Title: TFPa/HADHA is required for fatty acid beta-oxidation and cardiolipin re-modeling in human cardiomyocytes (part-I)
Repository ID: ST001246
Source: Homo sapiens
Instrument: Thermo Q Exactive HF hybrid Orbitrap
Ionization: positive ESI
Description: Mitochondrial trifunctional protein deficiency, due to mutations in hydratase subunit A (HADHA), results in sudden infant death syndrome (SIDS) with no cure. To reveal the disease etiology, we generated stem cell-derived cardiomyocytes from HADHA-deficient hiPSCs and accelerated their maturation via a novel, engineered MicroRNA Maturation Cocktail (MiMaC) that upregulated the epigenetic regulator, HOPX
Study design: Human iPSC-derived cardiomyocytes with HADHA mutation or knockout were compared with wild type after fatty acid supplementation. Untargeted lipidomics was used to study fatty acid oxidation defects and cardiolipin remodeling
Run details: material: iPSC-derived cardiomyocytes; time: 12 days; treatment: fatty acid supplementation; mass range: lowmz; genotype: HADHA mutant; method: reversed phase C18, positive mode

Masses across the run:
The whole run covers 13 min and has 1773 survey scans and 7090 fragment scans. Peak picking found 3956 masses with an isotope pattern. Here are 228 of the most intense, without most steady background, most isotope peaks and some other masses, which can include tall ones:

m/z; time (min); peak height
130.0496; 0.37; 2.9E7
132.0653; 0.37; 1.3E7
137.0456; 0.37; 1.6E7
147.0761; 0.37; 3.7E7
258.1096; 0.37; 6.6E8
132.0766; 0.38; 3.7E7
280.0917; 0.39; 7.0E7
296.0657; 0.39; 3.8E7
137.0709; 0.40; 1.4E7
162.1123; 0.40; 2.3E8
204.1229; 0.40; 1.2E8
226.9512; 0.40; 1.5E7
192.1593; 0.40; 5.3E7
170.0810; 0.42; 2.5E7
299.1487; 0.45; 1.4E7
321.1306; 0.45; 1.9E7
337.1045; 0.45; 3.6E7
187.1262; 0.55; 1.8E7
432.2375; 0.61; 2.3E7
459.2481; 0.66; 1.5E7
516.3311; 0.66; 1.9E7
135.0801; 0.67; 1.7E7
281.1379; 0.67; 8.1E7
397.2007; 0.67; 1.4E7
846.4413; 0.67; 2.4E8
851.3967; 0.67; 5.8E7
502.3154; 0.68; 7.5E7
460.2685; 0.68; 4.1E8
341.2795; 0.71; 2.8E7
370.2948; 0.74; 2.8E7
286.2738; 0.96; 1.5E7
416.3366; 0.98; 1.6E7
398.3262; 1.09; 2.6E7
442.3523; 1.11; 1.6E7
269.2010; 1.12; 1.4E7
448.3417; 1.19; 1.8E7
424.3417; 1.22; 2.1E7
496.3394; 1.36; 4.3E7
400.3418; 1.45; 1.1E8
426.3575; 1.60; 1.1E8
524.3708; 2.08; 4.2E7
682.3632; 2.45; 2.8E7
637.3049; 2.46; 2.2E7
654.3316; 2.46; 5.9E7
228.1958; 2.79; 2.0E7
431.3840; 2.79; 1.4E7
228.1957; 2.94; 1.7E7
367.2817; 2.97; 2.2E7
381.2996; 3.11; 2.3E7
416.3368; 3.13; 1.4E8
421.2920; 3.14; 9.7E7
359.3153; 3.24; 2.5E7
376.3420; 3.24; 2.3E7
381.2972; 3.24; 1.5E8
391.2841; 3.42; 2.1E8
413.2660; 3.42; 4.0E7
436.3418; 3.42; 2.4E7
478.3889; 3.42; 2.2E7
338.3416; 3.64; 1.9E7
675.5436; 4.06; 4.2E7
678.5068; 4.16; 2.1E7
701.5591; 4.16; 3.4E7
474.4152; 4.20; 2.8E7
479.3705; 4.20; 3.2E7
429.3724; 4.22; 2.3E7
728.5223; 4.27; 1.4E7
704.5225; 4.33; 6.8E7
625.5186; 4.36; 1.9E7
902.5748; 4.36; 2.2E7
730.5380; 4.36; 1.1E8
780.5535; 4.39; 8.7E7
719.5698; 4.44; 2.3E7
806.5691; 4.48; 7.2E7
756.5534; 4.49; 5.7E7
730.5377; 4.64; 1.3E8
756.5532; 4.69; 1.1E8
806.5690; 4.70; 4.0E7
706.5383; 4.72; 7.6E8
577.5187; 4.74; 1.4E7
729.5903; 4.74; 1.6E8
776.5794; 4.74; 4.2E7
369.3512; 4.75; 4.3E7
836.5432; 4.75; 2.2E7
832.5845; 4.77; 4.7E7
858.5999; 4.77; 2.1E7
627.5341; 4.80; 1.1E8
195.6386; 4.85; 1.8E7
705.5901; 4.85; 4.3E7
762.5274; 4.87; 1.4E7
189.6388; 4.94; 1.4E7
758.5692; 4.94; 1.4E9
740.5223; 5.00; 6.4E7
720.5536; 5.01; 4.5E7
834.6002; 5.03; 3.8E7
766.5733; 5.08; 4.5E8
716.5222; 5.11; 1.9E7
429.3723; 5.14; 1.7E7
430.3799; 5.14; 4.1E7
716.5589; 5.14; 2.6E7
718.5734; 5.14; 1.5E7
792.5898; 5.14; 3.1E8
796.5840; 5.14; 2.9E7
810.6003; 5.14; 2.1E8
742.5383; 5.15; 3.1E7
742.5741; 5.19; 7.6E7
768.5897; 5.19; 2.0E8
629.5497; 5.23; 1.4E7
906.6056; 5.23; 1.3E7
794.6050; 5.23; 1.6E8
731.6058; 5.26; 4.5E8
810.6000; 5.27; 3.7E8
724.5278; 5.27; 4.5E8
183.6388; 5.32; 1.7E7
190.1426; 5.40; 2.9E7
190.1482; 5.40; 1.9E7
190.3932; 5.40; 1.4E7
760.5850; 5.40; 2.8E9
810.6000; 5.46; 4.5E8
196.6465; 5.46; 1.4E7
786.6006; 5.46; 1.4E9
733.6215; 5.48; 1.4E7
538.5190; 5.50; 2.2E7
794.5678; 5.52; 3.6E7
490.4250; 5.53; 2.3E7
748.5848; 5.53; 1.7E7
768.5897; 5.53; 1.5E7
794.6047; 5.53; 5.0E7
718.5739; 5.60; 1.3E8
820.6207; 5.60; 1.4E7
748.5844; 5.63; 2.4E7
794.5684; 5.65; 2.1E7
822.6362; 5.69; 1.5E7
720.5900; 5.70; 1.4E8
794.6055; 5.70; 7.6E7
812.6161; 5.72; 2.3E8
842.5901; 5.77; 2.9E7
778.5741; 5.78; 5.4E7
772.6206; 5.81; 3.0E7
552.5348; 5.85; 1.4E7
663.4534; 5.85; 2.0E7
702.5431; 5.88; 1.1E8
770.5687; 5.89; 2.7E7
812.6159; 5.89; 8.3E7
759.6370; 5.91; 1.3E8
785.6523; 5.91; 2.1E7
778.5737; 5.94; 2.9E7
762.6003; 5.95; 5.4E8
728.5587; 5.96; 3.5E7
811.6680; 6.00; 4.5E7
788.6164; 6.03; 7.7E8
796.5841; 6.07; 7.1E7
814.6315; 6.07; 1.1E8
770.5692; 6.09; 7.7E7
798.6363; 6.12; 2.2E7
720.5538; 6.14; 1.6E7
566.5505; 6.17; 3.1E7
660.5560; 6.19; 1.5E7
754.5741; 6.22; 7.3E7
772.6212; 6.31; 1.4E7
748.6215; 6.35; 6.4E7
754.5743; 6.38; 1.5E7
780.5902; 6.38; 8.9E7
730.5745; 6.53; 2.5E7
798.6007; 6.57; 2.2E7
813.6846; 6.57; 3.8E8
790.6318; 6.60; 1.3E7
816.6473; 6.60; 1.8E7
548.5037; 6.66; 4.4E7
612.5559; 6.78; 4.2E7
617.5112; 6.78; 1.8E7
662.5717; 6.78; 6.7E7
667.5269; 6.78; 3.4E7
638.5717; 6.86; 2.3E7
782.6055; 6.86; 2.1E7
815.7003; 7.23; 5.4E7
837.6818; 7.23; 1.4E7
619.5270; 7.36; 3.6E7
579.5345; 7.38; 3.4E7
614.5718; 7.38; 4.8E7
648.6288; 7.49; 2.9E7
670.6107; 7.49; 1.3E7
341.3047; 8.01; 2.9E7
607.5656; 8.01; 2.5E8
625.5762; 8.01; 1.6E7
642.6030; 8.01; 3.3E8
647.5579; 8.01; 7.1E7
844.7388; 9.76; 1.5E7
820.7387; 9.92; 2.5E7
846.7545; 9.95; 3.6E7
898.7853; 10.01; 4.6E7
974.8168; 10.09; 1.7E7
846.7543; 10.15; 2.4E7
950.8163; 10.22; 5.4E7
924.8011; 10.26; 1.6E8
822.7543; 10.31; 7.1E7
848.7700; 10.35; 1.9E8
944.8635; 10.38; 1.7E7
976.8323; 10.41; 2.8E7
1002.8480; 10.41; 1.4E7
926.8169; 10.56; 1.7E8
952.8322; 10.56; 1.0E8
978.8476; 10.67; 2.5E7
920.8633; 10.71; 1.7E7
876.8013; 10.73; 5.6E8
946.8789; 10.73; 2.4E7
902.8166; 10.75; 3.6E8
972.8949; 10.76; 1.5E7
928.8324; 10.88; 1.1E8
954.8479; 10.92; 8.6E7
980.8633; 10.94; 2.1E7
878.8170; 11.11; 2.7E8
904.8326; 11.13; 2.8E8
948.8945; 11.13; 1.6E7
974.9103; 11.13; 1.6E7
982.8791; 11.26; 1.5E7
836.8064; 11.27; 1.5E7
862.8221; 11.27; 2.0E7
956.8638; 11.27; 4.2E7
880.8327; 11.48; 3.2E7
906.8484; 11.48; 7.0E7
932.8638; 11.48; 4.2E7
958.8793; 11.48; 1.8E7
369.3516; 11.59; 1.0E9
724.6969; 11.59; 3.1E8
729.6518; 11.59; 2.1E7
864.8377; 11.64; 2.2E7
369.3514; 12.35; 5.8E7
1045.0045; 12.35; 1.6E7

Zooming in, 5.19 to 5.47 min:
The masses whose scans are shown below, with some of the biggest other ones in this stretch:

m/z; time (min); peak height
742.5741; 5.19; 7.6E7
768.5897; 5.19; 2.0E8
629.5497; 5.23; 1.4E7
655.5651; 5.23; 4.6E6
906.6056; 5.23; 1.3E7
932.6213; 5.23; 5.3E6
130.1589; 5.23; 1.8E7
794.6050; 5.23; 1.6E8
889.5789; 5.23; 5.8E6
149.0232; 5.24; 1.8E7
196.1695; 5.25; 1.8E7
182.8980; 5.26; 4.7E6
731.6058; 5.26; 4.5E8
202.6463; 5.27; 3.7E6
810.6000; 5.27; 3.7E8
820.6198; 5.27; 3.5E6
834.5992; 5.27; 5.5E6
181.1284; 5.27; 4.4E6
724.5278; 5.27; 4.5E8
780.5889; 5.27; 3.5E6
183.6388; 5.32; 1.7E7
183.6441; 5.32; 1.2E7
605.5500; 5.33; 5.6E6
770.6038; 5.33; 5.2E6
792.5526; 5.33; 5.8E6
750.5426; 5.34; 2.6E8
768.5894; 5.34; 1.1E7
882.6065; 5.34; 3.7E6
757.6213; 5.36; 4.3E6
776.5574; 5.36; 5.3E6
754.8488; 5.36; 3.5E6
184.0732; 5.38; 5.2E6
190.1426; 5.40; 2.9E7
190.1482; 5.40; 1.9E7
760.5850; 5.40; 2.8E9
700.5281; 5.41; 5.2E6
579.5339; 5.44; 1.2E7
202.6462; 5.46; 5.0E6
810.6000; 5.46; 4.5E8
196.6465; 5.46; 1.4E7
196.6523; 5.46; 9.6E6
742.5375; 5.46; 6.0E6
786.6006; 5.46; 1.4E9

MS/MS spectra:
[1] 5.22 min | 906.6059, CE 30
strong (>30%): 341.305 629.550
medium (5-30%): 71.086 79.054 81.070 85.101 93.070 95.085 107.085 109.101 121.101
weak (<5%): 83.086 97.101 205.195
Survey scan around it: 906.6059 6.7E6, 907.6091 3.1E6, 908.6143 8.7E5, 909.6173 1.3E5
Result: phosphatidylinositol; PI 38:3; C47H85O13P; [M+NH4]+. Sum composition; the individual chains are not resolved.
Peak assignments: 71.086: C5H11+; 79.054: C6H7+; 81.070: C6H9+; 83.086: C6H11+; 85.101: C6H13+; 93.070: C7H9+; 95.085: C7H11+; 97.101: C7H13+; 107.085: C8H11+; 109.101: C8H13+; 121.101: C9H13+; 205.195: C15H25+; 341.305: C21H41O3+; 629.550: C41H73O4+

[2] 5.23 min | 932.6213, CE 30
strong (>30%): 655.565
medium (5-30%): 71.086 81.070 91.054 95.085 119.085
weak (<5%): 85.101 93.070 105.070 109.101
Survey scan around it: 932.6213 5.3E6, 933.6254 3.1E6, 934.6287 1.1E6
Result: Fragments are those of a phosphatidylinositol. Mass fits PI 40:4, C49H87O13P, as [M+NH4]+. Only the total of carbons and double bonds is known.
Peak assignments: 71.086: C5H11+; 81.070: C6H9+; 85.101: C6H13+; 91.054: C7H7+; 93.070: C7H9+; 95.085: C7H11+; 105.070: C8H9+; 109.101: C8H13+; 119.085: C9H11+; 655.565: C43H75O4+

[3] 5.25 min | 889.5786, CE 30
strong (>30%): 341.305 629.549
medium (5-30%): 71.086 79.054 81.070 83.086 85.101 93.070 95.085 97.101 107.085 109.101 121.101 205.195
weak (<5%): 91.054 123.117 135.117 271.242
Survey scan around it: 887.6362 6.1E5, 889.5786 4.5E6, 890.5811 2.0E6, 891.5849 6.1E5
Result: Elutes with scan 1, and the two masses fit one molecule, C47H85O13P, as [M+NH4]+ there and [M+H]+ here. A weak lead: PI 38:3, C47H85O13P, [M+H]+. (p = 0.52).
Peak assignments: 71.086: C5H11+; 79.054: C6H7+; 81.070: C6H9+; 83.086: C6H11+; 85.101: C6H13+; 91.054: C7H7+; 93.070: C7H9+; 95.085: C7H11+; 97.101: C7H13+; 107.085: C8H11+; 109.101: C8H13+; 121.101: C9H13+; 123.117: C9H15+; 135.117: C10H15+; 205.195: C15H25+; 271.242: C20H31+; 341.305: C21H41O3+; 629.549: C41H73O4+

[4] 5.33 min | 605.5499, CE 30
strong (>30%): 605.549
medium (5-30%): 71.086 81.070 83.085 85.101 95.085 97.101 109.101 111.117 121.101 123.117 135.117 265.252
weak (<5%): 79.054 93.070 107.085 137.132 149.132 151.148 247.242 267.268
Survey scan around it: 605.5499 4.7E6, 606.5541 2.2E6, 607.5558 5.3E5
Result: Ion formula C39H73O4+; adduct and structure open. (p = 1.00).
Peak assignments: 71.086: C5H11+; 79.054: C6H7+; 81.070: C6H9+; 83.085: C6H11+; 85.101: C6H13+; 93.070: C7H9+; 95.085: C7H11+; 97.101: C7H13+; 107.085: C8H11+; 109.101: C8H13+; 111.117: C8H15+; 121.101: C9H13+; 123.117: C9H15+; 135.117: C10H15+; 137.132: C10H17+; 149.132: C11H17+; 151.148: C11H19+; 247.242: C18H31+; 265.252: C18H33O+; 267.268: C18H35O+; 605.549: C39H73O4+ (precursor)

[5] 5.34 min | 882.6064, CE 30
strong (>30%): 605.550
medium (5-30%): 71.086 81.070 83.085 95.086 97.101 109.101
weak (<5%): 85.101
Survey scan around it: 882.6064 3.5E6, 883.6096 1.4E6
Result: [M+NH4]+ of PI 36:1, C45H85O13P (rule-based lipid annotation).
Peak assignments: 71.086: C5H11+; 81.070: C6H9+; 83.085: C6H11+; 85.101: C6H13+; 95.086: C7H11+; 97.101: C7H13+; 109.101: C8H13+; 605.550: C39H73O4+

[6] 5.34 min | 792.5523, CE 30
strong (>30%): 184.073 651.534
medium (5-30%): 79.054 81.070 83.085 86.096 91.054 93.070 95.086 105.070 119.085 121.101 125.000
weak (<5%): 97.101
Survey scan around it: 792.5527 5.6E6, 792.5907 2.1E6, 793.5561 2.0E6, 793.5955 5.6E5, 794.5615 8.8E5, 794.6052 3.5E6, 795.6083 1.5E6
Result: Ion formula C45H79NO8P+; adduct and structure open. (p = 1.00). Likely class: Glycerophospholipids.
Peak assignments: 79.054: C6H7+; 81.070: C6H9+; 83.085: C6H11+; 86.096: C5H12N+; 91.054: C7H7+; 93.070: C7H9+; 95.086: C7H11+; 97.101: C7H13+; 105.070: C8H9+; 119.085: C9H11+; 121.101: C9H13+; 125.000: C2H6O4P+; 184.073: C5H15NO4P+; 651.534: C43H71O4+

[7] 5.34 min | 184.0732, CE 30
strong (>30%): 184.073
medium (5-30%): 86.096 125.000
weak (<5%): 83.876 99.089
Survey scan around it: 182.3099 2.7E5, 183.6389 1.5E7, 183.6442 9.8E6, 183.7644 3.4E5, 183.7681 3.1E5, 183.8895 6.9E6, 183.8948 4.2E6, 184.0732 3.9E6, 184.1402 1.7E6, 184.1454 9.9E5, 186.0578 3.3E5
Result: Ion formula C5H15NO4P+; adduct and structure open. (p = 1.00). Likely class: Organic phosphoric acids and derivatives. Possibly formed in the source.
Peak assignments: 86.096: C5H12N+ (loss of H3PO4); 125.000: C2H6O4P+ (loss of C3H9N); 184.073: C5H15NO4P+ (precursor)

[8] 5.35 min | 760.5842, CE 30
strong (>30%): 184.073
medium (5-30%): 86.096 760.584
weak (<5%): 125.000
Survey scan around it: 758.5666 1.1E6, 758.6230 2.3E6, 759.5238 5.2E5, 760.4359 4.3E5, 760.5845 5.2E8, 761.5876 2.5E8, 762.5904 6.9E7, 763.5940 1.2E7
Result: Likely formula C42H82NO8P ([M+H]+, ion C42H83NO8P+). (p = 0.94). Likely class: Glycerophospholipids.
Peak assignments: 86.096: C5H12N+; 125.000: C2H6O4P+; 184.073: C5H15NO4P+; 760.584: C42H83NO8P+ (precursor)

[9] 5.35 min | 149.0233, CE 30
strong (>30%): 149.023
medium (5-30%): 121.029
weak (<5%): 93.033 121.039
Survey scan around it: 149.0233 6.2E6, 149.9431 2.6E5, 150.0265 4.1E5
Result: Ion formula C8H5O3+; adduct and structure open. Possibly formed in the source. (p = 1.00).
Peak assignments: 93.033: C6H5O+ (loss of C2O2); 121.029: C7H5O2+ (loss of CO); 149.023: C8H5O3+ (precursor)

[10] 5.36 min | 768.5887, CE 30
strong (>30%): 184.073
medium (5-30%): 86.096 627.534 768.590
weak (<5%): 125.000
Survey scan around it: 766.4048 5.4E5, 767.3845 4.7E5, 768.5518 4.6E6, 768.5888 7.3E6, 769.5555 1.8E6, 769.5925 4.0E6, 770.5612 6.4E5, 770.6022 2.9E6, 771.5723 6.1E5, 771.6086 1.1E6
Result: [M+H]+ of PC O-36:4, C44H82NO7P (rule-based lipid annotation).
Peak assignments: 86.096: C5H12N+; 125.000: C2H6O4P+; 184.073: C5H15NO4P+; 627.534: C41H71O4+; 768.590: C44H83NO7P+ (precursor)

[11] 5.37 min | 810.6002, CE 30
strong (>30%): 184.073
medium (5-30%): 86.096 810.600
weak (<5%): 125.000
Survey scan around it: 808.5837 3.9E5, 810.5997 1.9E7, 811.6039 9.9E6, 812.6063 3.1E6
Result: Likely formula C46H84NO8P ([M+H]+, ion C46H85NO8P+). (p = 0.93). Likely class: Glycerophospholipids.
Peak assignments: 86.096: C5H12N+; 125.000: C2H6O4P+; 184.073: C5H15NO4P+; 810.600: C46H85NO8P+ (precursor)

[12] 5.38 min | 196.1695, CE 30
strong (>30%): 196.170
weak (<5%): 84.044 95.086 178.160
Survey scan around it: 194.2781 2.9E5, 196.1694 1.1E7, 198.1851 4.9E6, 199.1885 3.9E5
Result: Ion formula C12H22NO+; adduct and structure open. (p = 0.99).
Peak assignments: 84.044: C4H6NO+; 95.086: C7H11+; 178.160: C12H20N+ (loss of H2O); 196.170: C12H22NO+ (precursor)

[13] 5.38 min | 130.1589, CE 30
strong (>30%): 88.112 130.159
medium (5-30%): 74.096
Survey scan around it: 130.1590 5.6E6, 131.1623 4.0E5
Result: Ion formula C8H20N+; adduct and structure open. (p = 1.00). Likely class: Organonitrogen compounds.
Peak assignments: 74.096: C4H12N+ (loss of C4H8); 88.112: C5H14N+ (loss of C3H6); 130.159: C8H20N+ (precursor)

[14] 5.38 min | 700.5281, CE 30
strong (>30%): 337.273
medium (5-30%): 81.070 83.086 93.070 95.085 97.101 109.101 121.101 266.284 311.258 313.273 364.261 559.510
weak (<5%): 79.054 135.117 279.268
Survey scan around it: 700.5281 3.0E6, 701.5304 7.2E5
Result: [M+H]+ of C39H74NO7P. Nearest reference: PE O-34:3; the fit is partial.
Peak assignments: 93.070: C7H9+; 95.085: C7H11+; 97.101: C7H13+; 109.101: C8H13+; 121.101: C9H13+; 135.117: C10H15+; 266.284: C18H36N+; 311.258: C19H35O3+; 313.273: C19H37O3+; 337.273: C21H37O3+; 364.261: C18H39NO4P+

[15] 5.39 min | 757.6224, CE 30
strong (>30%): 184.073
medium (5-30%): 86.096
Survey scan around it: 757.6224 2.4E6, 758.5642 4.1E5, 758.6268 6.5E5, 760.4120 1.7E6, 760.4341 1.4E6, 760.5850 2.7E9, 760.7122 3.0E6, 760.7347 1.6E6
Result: [M+H]+ of SM 38:2;O2, C43H85N2O6P. (p = 0.97).
Peak assignments: 86.096: C5H12N+; 184.073: C5H15NO4P+

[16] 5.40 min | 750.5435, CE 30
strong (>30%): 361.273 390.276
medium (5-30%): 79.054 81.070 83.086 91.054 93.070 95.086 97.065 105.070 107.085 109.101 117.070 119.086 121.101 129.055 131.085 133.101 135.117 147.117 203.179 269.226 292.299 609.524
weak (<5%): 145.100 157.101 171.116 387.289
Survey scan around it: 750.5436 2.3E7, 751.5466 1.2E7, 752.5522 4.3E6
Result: [M+H]+ of PE O-38:6, C43H76NO7P. (p = 0.94).
Peak assignments: 79.054: C6H7+; 81.070: C6H9+; 83.086: C6H11+; 91.054: C7H7+; 93.070: C7H9+; 95.086: C7H11+; 97.065: C6H9O+; 105.070: C8H9+; 107.085: C8H11+; 109.101: C8H13+; 117.070: C9H9+; 119.086: C9H11+; 121.101: C9H13+; 129.055: C6H9O3+; 131.085: C10H11+; 133.101: C10H13+; 135.117: C10H15+; 145.100: C11H13+; 147.117: C11H15+; 157.101: C12H13+; 171.116: C13H15+; 203.179: C15H23+; 269.226: C20H29+; 292.299: C20H38N+; 361.273: C23H37O3+; 387.289: C25H39O3+; 390.276: C20H41NO4P+; 609.524: C41H69O3+

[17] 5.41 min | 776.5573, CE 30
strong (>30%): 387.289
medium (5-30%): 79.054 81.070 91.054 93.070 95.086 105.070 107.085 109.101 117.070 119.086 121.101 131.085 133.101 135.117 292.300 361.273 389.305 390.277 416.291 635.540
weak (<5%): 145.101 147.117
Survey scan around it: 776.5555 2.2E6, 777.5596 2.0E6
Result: Likely formula C45H78NO7P ([M+H]+, ion C45H79NO7P+). (p = 0.96). Likely class: Glycerophospholipids.
Peak assignments: 79.054: C6H7+; 81.070: C6H9+; 91.054: C7H7+; 93.070: C7H9+; 95.086: C7H11+; 105.070: C8H9+; 107.085: C8H11+; 109.101: C8H13+; 117.070: C9H9+; 119.086: C9H11+; 121.101: C9H13+; 131.085: C10H11+; 133.101: C10H13+; 135.117: C10H15+; 145.101: C11H13+; 147.117: C11H15+; 292.300: C20H38N+; 361.273: C23H37O3+; 387.289: C25H39O3+; 389.305: C25H41O3+; 390.277: C20H41NO4P+; 635.540: C43H71O3+

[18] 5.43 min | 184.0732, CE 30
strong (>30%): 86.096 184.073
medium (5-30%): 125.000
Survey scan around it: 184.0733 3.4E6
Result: Elutes with scan 8, whose fragments include this mass, so it may be a piece formed before the scan. From this scan alone: Ion formula C5H15NO4P+; adduct and structure open. Possibly formed in the source. (p = 1.00).
Peak assignments: 86.096: C5H12N+ (loss of H3PO4); 125.000: C2H6O4P+ (loss of C3H9N); 184.073: C5H15NO4P+ (precursor)

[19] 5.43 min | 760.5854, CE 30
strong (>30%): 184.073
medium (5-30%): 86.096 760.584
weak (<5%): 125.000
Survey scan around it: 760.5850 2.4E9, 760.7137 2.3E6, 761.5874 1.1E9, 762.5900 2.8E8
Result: Likely formula C42H82NO8P ([M+H]+, ion C42H83NO8P+). (p = 0.94). Likely class: Glycerophospholipids.
Peak assignments: 86.096: C5H12N+; 125.000: C2H6O4P+; 184.073: C5H15NO4P+; 760.584: C42H83NO8P+ (precursor)

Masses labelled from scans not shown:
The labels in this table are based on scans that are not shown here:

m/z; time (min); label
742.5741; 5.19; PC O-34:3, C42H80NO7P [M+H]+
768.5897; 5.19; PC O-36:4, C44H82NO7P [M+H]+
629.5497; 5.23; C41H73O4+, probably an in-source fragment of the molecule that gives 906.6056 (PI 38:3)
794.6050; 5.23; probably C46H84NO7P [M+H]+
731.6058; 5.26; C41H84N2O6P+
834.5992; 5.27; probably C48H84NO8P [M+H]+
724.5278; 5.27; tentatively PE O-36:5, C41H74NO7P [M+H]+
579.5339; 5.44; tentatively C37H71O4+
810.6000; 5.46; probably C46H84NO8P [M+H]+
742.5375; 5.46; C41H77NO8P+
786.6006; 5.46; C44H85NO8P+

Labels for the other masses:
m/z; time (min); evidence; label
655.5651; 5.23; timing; probably an in-source fragment of the molecule that gives 932.6213 (PI 40:4)
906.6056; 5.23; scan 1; PI 38:3, C47H85O13P [M+NH4]+
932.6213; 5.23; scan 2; PI 40:4, C49H87O13P [M+NH4]+
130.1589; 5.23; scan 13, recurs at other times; C8H20N+ (perhaps background, or a peak's tail)
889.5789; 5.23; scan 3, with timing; probably [M+H]+ of the molecule that gives 906.6056 (PI 38:3)
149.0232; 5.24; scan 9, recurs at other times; C8H5O3+ (perhaps background, or a peak's tail)
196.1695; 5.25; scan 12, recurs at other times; C12H22NO+ (perhaps background, or a peak's tail)
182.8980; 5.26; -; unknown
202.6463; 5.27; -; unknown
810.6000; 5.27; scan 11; probably C46H84NO8P [M+H]+
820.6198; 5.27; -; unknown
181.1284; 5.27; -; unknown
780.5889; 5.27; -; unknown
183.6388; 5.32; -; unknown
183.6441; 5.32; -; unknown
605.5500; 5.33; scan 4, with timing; C39H73O4+, probably an in-source fragment of the molecule that gives 882.6065 (PI 36:1)
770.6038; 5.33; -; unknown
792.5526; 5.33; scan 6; C45H79NO8P+
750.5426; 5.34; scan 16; PE O-38:6, C43H76NO7P [M+H]+
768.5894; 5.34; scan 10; PC O-36:4, C44H82NO7P [M+H]+
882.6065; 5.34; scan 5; PI 36:1, C45H85O13P [M+NH4]+
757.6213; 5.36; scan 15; SM 38:2;O2, C43H85N2O6P [M+H]+
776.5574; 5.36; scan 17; probably C45H78NO7P [M+H]+
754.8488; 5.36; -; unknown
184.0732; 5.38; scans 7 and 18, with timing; C5H15NO4P+, probably an in-source fragment of the molecule that gives 760.5850 (C42H82NO8P)
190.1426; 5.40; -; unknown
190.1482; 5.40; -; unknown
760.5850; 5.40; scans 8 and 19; probably C42H82NO8P [M+H]+
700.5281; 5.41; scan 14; tentatively PE O-34:3 or an isomer, C39H74NO7P [M+H]+
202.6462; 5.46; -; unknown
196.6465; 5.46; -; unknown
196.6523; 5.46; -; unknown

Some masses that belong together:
- At 5.23 min, 3 masses probably come from one molecule, PI 38:3 (C47H85O13P): 906.6056 [M+NH4]+, 889.5789 [M+H]+ and 629.5497 fragment.
- At 5.23 min, 2 masses probably come from one molecule, PI 40:4 (C49H87O13P): 932.6213 [M+NH4]+ and 655.5651 fragment.
- At 5.34 min, 2 masses probably come from one molecule, PI 36:1 (C45H85O13P): 882.6065 [M+NH4]+ and 605.5500 fragment.
- At 5.40 min, 2 masses probably come from one molecule, C42H82NO8P: 760.5850 [M+H]+ and 184.0732 fragment.